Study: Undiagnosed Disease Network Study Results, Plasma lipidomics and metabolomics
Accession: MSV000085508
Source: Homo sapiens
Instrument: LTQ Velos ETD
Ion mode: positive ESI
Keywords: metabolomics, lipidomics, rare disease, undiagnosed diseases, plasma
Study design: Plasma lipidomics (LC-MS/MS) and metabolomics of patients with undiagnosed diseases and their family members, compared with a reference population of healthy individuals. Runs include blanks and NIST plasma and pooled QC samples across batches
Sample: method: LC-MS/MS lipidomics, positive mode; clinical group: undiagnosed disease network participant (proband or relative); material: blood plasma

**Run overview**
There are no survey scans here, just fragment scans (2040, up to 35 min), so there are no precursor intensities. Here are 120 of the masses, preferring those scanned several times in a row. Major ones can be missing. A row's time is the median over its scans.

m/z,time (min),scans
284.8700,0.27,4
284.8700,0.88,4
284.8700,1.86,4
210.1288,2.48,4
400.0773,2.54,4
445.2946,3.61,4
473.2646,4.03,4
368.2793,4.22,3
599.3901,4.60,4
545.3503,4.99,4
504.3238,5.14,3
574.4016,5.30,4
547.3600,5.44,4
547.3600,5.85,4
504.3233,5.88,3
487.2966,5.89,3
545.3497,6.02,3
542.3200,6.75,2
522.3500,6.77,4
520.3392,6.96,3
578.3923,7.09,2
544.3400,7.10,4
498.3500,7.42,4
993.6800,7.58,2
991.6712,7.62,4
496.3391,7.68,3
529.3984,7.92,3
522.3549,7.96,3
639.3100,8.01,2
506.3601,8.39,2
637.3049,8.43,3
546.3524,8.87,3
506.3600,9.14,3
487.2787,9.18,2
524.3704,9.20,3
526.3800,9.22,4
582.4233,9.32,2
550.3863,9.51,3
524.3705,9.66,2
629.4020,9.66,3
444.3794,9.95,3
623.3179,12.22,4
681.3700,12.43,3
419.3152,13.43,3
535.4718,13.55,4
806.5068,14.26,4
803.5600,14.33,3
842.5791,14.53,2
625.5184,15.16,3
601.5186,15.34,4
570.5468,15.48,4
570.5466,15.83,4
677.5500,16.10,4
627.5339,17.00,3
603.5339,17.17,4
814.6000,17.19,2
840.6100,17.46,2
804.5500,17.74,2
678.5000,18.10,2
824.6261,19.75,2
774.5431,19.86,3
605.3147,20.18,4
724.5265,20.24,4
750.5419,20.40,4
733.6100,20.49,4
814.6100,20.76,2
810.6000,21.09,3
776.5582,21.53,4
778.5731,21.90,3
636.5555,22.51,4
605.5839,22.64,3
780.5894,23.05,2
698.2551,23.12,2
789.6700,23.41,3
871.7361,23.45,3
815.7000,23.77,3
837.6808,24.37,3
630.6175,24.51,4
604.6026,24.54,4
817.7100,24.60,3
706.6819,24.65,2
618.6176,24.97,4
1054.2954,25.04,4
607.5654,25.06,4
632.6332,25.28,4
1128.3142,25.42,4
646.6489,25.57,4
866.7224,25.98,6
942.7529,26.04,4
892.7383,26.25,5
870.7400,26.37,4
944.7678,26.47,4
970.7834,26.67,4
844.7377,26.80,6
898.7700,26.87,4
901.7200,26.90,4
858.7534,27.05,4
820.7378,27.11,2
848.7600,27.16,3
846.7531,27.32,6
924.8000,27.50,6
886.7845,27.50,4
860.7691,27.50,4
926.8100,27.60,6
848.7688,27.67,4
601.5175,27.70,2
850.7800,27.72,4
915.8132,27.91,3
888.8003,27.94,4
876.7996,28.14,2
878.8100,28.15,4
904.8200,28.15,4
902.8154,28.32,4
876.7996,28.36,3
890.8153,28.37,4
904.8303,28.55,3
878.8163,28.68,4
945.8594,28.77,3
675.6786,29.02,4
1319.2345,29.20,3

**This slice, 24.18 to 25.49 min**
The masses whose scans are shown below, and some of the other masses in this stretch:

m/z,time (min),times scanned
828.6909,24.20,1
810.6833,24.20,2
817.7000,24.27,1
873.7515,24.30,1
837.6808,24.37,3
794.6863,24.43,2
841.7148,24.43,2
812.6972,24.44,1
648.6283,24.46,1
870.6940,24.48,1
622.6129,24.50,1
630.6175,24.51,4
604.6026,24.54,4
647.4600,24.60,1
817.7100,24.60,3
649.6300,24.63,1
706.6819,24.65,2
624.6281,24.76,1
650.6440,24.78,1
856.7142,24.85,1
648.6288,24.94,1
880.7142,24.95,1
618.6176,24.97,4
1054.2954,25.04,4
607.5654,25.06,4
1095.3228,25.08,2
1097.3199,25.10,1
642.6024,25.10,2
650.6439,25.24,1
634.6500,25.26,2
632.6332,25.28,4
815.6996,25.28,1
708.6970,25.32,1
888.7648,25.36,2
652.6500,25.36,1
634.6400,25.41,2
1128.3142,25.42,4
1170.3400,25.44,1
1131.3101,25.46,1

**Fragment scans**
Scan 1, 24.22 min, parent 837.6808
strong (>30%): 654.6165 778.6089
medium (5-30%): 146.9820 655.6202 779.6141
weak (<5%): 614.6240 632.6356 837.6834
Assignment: Likely formula C47H95N2O6P ([M+Na]+, ion C47H95N2NaO6P+). Class: Sphingolipids.
Assigned peaks: 146.9820: C2H5NaO4P+; 654.6165: C42H81NNaO2+; 778.6089: C44H86NNaO6P+ (C3H9N lost); 837.6834: C47H95N2NaO6P+ (precursor)

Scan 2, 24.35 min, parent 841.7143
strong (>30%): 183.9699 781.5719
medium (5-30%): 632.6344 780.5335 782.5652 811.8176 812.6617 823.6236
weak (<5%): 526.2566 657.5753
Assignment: The ion is C49H98N2O6P+. A better scan would help confirm this. Some main peaks are unassigned, so the spectrum may be mixed.

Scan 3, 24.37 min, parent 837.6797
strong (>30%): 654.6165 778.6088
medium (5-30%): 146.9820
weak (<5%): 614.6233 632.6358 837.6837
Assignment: Likely the lipid SM 42:1;O2 (C47H95N2O6P, [M+Na]+).
Assigned peaks: 146.9820: C2H5NaO4P+; 654.6165: C42H81NNaO2+; 778.6088: C44H86NNaO6P+ (C3H9N lost); 837.6837: C47H95N2NaO6P+ (precursor)

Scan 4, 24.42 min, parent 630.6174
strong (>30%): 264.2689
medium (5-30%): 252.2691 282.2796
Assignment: Tentatively the lipid Cer 42:2;O2 (C42H81NO3, [M+H-H2O]+).
Assigned peaks: 252.2691: C17H34N+; 264.2689: C18H34N+; 282.2796: C18H36NO+

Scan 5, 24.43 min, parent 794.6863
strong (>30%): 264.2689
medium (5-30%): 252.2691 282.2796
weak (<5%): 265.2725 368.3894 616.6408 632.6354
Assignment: Likely formula C48H93NO8 ([M+H-H2O]+, ion C48H92NO7+). Class: Sphingolipids.
Assigned peaks: 252.2691: C17H34N+; 264.2689: C18H34N+; 282.2796: C18H36NO+; 616.6408: C42H82NO+

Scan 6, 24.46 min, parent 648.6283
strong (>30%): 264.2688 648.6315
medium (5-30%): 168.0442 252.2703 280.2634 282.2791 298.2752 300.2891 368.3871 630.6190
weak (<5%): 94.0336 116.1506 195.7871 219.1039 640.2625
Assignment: Comes out with scan 4, and together they fit one molecule, C42H81NO3, as [M+H-H2O]+ there and [M+H]+ here. Fragments are those of a ceramide. Mass fits Cer 18:1;O2/24:1, C42H81NO3, as [M+H]+. Double-bond positions are not determined.
Assigned peaks: 264.2688: C18H34N+; 280.2634: C18H34NO+; 282.2791: C18H36NO+; 298.2752: C18H36NO2+; 300.2891: C18H38NO2+; 630.6190: C42H80NO2+ (H2O lost); 648.6315: C42H82NO3+ (precursor)

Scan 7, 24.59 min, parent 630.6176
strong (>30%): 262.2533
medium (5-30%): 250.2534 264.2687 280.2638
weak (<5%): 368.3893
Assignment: Appears at about the same time as scan 6, and together they fit one molecule, C42H81NO3, as [M+H]+ there and [M+H-H2O]+ here. The ion is then C42H80NO2+.
Assigned peaks: 250.2534: C17H32N+; 262.2533: C18H32N+; 264.2687: C18H34N+; 280.2638: C18H34NO+

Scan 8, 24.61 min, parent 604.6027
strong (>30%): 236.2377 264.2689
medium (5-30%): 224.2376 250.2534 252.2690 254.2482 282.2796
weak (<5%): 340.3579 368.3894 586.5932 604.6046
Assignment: Fragments are those of a ceramide. Mass fits Cer 40:1;O2, C40H79NO3, as [M+H-H2O]+.
Assigned peaks: 224.2376: C15H30N+; 236.2377: C16H30N+; 250.2534: C17H32N+; 252.2690: C17H34N+; 254.2482: C16H32NO+; 264.2689: C18H34N+; 282.2796: C18H36NO+; 604.6046: C40H78NO2+ (precursor)

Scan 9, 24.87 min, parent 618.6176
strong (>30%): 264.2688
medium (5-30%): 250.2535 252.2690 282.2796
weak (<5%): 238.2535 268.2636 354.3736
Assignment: Level 3: Cer 18:1;O2/23:0 | C41H81NO3 | [M+H-H2O]+.
Assigned peaks: 250.2535: C17H32N+; 252.2690: C17H34N+; 264.2688: C18H34N+; 282.2796: C18H36NO+

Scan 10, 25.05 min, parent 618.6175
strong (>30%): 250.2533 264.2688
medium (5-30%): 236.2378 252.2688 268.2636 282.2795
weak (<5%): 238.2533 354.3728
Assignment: Lipid: Cer 41:1;O2 (C41H81NO3, [M+H-H2O]+).
Assigned peaks: 236.2378: C16H30N+; 250.2533: C17H32N+; 252.2688: C17H34N+; 264.2688: C18H34N+; 268.2636: C17H34NO+; 282.2795: C18H36NO+

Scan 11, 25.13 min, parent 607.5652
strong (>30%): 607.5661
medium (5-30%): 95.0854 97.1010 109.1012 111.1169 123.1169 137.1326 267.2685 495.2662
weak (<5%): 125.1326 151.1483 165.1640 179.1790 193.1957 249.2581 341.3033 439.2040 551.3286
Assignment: The ion is C39H75O4+. Class: Glycerolipids.
Assigned peaks: 95.0854: C7H11+; 97.1010: C7H13+; 109.1012: C8H13+; 111.1169: C8H15+; 123.1169: C9H15+; 125.1326: C9H17+; 137.1326: C10H17+; 151.1483: C11H19+; 165.1640: C12H21+; 249.2581: C18H33+; 267.2685: C18H35O+; 607.5661: C39H75O4+ (precursor)

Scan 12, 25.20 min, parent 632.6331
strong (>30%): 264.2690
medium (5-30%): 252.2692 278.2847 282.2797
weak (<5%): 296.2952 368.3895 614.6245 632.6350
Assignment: The ion is C42H82NO2+. Class: Sphingolipids.
Assigned peaks: 252.2692: C17H34N+; 264.2690: C18H34N+; 278.2847: C19H36N+; 282.2797: C18H36NO+; 632.6350: C42H82NO2+ (precursor)

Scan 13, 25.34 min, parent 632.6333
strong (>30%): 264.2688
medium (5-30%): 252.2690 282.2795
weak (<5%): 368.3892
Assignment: ceramide; Cer 18:1;O2/24:0; C42H83NO3; [M+H-H2O]+.
Assigned peaks: 252.2690: C17H34N+; 264.2688: C18H34N+; 282.2795: C18H36NO+

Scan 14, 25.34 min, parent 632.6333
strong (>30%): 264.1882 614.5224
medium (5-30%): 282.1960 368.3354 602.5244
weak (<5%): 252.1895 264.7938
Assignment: The ion is C42H82NO2+. A better scan would help confirm this. Some main peaks are unassigned, so the spectrum may be mixed.

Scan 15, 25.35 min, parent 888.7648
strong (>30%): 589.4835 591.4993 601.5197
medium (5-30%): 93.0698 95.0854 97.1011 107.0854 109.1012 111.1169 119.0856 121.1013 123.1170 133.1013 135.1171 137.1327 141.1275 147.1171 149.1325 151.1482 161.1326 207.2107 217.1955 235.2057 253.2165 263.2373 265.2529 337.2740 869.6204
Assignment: Ion formula probably C55H102NO7+.
Assigned peaks: 93.0698: C7H9+; 95.0854: C7H11+; 97.1011: C7H13+; 107.0854: C8H11+; 109.1012: C8H13+; 111.1169: C8H15+; 119.0856: C9H11+; 121.1013: C9H13+; 123.1170: C9H15+; 133.1013: C10H13+; 135.1171: C10H15+; 137.1327: C10H17+; 141.1275: C9H17O+; 147.1171: C11H15+; 149.1325: C11H17+; 151.1482: C11H19+; 161.1326: C12H17+; 207.2107: C15H27+; 217.1955: C16H25+; 235.2057: C16H27O+; 253.2165: C16H29O2+; 263.2373: C18H31O+; 265.2529: C18H33O+; 337.2740: C21H37O3+; 589.4835: C37H65O5+; 591.4993: C37H67O5+; 601.5197: C39H69O4+

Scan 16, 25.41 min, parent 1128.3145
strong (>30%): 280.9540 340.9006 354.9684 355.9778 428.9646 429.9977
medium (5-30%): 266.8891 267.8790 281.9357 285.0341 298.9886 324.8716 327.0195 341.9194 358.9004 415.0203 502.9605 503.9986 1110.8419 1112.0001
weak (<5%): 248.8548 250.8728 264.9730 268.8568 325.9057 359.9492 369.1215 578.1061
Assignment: Likely siloxane background ion. A better scan would help confirm this.

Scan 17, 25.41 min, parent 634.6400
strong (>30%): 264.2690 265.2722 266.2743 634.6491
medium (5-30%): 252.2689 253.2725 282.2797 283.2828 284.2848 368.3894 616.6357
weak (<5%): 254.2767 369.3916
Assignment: Ion formula probably C42H82NO2+. What was isolated is the M+2 isotope of that ion.

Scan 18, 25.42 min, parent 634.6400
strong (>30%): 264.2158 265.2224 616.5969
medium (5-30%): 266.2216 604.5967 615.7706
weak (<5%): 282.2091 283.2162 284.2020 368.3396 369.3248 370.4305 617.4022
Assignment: Ion formula probably C42H82NO2+. What was isolated is the M+2 isotope of that ion.

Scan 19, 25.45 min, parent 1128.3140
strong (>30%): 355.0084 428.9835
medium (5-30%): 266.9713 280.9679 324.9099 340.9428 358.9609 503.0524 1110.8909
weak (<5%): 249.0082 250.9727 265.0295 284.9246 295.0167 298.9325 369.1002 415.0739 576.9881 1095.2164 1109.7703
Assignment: Likely siloxane background ion. A better scan would help confirm this.

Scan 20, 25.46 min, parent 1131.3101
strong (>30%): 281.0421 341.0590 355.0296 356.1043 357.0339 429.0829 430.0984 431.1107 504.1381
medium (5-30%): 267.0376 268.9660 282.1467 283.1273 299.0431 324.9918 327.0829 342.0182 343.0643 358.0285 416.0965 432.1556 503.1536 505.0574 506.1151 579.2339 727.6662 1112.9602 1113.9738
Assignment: Likely siloxane background ion. A better scan would help confirm this.

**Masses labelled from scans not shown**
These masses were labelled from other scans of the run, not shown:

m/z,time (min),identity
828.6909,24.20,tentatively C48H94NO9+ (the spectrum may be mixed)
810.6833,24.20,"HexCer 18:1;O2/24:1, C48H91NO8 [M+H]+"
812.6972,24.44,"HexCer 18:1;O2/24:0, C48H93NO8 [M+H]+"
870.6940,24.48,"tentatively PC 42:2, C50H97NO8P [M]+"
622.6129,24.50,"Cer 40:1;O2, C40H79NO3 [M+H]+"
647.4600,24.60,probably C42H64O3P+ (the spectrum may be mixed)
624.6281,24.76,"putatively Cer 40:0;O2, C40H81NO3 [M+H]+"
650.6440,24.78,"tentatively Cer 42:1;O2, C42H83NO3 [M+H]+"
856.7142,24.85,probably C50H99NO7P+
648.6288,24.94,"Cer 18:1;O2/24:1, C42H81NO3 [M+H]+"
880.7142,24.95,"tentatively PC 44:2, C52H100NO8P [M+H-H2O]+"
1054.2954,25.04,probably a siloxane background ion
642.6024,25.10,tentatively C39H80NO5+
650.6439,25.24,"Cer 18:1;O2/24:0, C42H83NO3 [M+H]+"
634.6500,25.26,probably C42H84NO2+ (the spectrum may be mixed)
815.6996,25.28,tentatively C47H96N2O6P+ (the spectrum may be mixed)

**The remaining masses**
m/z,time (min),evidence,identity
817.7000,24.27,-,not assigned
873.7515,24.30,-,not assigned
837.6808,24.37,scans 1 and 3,"likely SM 42:1;O2, C47H95N2O6P [M+Na]+"
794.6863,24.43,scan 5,probably C48H93NO8 [M+H-H2O]+
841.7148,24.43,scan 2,probably C49H98N2O6P+ (the spectrum may be mixed)
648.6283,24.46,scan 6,"Cer 18:1;O2/24:1, C42H81NO3 [M+H]+"
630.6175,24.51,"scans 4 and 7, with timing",probably [M+H-H2O]+ of the molecule that gives 648.6283 (Cer 18:1;O2/24:1)
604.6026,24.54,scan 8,"Cer 40:1;O2, C40H79NO3 [M+H-H2O]+"
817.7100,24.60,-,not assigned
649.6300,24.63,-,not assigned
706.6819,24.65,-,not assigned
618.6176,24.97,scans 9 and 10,"Cer 18:1;O2/23:0, C41H81NO3 [M+H-H2O]+"
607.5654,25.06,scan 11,C39H75O4+
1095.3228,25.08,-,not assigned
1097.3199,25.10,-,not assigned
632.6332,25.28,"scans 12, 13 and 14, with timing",probably [M+H-H2O]+ of the molecule that gives 650.6439 (Cer 18:1;O2/24:0)
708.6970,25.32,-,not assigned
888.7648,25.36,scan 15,tentatively C55H102NO7+
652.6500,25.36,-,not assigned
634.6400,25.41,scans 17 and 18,perhaps an isotope peak of C42H82NO2+
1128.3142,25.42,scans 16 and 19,probably a siloxane background ion
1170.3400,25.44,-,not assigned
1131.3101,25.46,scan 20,probably a siloxane background ion

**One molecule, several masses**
- At 24.46 min, 2 masses probably come from one molecule, Cer 18:1;O2/24:1 (C42H81NO3): 648.6283 [M+H]+ and 630.6175 [M+H-H2O]+.
- At 25.24 min, 2 masses probably come from one molecule, Cer 18:1;O2/24:0 (C42H83NO3): 650.6439 [M+H]+ and 632.6332 [M+H-H2O]+.